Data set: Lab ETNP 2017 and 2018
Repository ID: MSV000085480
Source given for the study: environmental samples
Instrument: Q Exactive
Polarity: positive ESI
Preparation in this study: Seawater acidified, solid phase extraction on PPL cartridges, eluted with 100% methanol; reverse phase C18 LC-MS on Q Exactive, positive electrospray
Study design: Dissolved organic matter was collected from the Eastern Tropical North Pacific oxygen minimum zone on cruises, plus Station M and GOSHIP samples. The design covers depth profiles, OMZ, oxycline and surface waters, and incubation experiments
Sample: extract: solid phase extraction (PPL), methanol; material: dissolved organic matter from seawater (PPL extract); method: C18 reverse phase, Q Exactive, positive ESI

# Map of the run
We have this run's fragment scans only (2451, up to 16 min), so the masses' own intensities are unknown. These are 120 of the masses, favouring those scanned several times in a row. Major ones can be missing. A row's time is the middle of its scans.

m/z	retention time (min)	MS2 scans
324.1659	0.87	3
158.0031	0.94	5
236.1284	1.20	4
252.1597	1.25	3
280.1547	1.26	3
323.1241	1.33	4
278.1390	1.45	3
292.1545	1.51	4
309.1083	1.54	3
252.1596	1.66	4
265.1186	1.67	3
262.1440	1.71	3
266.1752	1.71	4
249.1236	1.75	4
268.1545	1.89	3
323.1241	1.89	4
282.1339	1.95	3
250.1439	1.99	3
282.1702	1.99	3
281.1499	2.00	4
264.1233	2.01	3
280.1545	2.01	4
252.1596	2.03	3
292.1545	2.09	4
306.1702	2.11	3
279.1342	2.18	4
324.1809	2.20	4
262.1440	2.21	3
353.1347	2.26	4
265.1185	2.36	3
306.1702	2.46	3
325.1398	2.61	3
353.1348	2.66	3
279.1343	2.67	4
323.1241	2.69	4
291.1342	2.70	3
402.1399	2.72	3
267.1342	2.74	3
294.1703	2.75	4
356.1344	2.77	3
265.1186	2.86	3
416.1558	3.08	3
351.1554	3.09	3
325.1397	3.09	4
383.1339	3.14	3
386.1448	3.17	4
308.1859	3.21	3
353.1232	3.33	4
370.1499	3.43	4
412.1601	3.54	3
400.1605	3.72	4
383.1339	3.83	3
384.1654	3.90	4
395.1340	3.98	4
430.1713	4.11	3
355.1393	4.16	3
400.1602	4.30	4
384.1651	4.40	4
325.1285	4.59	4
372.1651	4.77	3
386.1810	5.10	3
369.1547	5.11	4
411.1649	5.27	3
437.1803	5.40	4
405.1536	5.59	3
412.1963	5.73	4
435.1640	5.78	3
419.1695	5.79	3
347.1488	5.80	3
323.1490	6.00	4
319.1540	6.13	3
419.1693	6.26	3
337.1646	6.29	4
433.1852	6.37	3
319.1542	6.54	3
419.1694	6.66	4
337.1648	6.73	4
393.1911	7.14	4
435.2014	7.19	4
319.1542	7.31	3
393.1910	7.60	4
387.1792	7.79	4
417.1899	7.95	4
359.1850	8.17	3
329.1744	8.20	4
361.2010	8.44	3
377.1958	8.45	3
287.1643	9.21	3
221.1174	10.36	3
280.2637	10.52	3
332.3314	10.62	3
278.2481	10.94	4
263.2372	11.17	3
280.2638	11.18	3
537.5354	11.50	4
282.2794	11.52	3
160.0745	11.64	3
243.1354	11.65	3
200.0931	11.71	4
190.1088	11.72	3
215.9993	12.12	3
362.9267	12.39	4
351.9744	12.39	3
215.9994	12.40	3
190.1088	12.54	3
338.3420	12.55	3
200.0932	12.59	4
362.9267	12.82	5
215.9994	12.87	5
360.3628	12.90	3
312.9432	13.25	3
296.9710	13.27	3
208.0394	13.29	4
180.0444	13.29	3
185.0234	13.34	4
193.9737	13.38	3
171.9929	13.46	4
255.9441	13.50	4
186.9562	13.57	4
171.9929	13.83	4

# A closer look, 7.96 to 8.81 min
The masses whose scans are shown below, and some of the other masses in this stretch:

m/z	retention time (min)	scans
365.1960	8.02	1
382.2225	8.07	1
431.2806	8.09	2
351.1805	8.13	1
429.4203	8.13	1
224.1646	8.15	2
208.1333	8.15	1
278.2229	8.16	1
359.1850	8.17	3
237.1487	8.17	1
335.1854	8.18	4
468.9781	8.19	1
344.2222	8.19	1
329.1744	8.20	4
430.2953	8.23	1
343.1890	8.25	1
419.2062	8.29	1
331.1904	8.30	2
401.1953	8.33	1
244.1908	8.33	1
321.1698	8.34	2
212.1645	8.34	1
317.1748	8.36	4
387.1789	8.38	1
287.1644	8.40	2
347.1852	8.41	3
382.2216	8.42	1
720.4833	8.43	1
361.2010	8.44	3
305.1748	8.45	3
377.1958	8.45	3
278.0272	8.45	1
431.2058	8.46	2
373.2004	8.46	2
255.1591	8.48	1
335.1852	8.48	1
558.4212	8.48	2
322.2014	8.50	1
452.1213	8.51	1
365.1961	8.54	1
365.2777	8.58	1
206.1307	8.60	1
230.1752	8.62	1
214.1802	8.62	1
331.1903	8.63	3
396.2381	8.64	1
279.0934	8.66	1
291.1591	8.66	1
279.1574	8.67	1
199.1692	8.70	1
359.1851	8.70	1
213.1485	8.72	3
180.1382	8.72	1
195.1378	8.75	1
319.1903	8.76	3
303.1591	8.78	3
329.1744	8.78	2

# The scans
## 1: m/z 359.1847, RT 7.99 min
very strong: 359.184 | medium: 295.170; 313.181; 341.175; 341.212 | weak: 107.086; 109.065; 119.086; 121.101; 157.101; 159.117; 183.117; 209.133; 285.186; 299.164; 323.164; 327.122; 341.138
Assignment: Ion formula C21H27O5+; adduct and structure open.

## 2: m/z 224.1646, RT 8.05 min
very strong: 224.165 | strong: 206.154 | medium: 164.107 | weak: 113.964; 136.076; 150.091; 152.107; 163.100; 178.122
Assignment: C13H22NO2+; most likely C13H21NO2 as [M+H]+. No structure assigned.

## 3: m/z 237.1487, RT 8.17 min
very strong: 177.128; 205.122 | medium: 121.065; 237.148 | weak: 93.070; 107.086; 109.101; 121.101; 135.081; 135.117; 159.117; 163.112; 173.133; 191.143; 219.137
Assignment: Ion formula C14H21O3+; adduct and structure open.

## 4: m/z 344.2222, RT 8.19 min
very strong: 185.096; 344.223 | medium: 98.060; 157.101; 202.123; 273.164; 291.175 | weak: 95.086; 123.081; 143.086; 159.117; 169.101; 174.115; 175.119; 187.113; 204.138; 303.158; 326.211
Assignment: Ion formula C21H30NO3+; adduct and structure open.

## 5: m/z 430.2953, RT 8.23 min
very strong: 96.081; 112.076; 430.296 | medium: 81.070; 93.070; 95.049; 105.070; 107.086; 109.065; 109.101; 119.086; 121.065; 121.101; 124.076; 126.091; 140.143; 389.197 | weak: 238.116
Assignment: Ion formula C26H40NO4+; adduct and structure open.

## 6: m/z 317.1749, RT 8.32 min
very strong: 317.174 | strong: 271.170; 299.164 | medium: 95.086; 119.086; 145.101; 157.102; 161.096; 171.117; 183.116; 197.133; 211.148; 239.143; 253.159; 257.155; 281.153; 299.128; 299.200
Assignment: Ion formula C19H25O4+; adduct and structure open.

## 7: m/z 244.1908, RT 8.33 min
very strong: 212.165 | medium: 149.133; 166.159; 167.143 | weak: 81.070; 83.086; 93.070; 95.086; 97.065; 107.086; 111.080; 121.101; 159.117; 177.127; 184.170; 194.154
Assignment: C13H26NO3+; most likely C13H25NO3 as [M+H]+. No structure assigned. Likely class: Fatty Acyls.

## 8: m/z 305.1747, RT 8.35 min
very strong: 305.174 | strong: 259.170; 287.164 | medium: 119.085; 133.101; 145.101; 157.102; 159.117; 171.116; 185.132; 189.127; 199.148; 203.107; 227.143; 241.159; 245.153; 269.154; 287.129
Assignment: Ion formula C18H25O4+; adduct and structure open.

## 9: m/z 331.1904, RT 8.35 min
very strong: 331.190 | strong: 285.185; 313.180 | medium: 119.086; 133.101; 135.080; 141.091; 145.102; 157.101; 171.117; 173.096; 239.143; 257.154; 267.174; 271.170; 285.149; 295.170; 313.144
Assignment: Ion formula C20H27O4+; adduct and structure open.

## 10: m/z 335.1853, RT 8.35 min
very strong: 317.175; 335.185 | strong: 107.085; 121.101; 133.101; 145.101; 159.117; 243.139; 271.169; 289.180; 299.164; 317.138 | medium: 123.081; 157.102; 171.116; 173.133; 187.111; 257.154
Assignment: Ion formula C19H27O5+; adduct and structure open.

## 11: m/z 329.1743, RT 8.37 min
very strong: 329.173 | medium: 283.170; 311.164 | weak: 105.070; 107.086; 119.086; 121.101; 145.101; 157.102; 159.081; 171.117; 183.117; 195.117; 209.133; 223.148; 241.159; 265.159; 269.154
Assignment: Ion formula C20H25O4+; adduct and structure open.

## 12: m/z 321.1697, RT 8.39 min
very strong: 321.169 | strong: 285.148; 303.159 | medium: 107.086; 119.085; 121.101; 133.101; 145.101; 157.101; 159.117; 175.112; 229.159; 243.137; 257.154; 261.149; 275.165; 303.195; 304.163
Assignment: C18H25O5+; most likely C18H24O5 as [M+H]+. No structure assigned.

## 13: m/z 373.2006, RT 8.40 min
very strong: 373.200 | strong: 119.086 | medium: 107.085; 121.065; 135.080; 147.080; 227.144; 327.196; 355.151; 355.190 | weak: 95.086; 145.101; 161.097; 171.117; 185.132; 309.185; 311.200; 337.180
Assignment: Ion formula C22H29O5+; adduct and structure open.

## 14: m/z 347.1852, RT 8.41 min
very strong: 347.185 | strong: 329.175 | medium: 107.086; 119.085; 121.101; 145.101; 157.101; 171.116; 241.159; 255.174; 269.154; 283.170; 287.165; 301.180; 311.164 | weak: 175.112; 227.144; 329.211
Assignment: Ion formula C20H27O5+; adduct and structure open.

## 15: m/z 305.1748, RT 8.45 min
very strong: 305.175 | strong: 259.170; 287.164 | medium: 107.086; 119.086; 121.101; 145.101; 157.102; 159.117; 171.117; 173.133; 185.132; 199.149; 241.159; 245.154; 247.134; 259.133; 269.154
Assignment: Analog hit: parthenolide | C=C1C(=O)OC2C1CCC(C)=CCCC1(C)OC21 | [M+H]+ | delta +56.0262 | +C3H4O. Likely C18H24O4, observed as [M+H]+. The link is tentative.

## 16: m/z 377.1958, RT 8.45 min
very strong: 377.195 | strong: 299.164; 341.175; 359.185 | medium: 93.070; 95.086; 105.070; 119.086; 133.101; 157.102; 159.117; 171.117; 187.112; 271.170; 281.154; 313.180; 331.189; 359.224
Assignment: C21H29O6+; most likely C21H28O6 as [M+H]+. No structure assigned. Likely class: Prenol lipids.

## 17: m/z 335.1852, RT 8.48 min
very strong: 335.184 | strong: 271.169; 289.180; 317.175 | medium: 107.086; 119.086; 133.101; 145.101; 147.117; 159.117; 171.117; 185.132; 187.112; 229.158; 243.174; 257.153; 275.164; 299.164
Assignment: Ion formula C19H27O5+; adduct and structure open.

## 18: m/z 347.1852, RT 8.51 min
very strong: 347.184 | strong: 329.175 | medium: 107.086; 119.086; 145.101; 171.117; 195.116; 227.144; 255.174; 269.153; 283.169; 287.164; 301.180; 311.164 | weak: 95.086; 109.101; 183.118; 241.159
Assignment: Ion formula C20H27O5+; adduct and structure open.

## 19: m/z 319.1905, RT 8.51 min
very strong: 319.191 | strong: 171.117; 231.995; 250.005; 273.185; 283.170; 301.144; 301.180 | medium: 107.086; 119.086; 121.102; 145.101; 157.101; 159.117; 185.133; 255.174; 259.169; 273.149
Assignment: Ion formula C19H27O4+; adduct and structure open.

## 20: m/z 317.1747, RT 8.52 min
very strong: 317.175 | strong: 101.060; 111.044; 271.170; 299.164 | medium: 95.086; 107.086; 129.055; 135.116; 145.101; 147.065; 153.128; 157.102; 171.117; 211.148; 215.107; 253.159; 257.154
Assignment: Ion formula C19H25O4+; adduct and structure open.

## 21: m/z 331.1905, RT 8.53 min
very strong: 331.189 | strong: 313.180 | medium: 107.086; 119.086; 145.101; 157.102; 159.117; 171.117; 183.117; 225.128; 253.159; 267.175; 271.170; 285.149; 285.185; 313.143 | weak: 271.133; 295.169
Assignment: Ion formula C20H27O4+; adduct and structure open.

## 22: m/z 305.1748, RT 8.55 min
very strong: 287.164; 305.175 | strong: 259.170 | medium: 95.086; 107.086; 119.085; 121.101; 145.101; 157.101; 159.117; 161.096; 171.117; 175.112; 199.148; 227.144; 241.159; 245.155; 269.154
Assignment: Ion formula C18H25O4+; adduct and structure open.

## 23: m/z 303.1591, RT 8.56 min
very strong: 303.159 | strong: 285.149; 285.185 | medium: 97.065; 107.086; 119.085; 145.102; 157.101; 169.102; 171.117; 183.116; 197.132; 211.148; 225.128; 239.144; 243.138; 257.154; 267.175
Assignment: Ion formula C18H23O4+; adduct and structure open.

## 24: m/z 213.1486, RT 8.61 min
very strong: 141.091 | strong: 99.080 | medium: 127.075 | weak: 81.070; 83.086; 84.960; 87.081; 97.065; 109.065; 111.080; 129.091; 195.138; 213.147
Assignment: Ion formula C12H21O3+; adduct and structure open.

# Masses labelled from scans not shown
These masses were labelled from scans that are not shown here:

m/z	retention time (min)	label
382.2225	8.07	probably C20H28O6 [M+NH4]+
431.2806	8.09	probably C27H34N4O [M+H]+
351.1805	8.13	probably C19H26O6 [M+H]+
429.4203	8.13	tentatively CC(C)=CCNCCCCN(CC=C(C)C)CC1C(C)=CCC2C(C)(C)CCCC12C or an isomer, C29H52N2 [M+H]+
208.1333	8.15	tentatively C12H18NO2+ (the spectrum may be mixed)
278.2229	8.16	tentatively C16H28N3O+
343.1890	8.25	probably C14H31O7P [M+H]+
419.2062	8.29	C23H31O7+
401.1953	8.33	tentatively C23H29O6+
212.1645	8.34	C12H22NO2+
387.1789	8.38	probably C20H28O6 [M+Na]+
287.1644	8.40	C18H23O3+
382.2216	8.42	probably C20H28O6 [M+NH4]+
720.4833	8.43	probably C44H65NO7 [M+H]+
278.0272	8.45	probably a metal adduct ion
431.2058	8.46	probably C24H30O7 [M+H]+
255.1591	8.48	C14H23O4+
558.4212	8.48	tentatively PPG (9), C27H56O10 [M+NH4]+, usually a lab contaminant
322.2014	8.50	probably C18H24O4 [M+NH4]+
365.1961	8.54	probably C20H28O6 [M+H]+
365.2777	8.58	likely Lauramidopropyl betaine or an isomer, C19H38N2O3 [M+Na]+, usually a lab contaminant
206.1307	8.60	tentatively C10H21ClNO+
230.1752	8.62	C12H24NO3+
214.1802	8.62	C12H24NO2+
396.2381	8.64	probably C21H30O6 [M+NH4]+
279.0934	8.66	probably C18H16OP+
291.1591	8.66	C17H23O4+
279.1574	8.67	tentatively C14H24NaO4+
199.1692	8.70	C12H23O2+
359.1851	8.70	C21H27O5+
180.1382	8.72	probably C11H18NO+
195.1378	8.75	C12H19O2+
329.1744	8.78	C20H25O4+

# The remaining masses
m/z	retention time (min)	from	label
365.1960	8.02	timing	probably [M+H]+ of the molecule that gives 382.2225 (C20H28O6)
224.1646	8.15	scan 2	probably C13H21NO2 [M+H]+
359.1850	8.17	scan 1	C21H27O5+
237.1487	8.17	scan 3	C14H21O3+
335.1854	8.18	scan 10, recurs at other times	C19H27O5+ (perhaps background, or a peak's tail)
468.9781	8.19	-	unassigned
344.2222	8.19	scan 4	C21H30NO3+
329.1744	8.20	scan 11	C20H25O4+
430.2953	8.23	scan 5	C26H40NO4+
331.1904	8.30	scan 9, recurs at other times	C20H27O4+ (perhaps background, or a peak's tail)
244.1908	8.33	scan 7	probably C13H25NO3 [M+H]+
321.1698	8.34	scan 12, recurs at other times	probably C18H24O5 [M+H]+ (perhaps background, or a peak's tail)
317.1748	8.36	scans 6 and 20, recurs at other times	C19H25O4+ (perhaps background, or a peak's tail)
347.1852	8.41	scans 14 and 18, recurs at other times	C20H27O5+ (perhaps background, or a peak's tail)
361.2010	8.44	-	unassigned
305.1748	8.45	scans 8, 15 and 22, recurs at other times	probably C18H24O4 [M+H]+ (perhaps background, or a peak's tail)
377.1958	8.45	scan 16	probably C21H28O6 [M+H]+
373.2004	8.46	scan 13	C22H29O5+
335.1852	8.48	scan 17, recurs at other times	C19H27O5+ (perhaps background, or a peak's tail)
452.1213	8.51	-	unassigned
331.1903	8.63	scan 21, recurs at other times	C20H27O4+ (perhaps background, or a peak's tail)
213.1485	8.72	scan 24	C12H21O3+
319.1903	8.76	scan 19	C19H27O4+
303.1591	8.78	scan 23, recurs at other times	C18H23O4+ (perhaps background, or a peak's tail)

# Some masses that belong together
- At 8.07 min, 2 masses probably come from one molecule, C20H28O6: 382.2225 [M+NH4]+ and 365.1960 [M+H]+.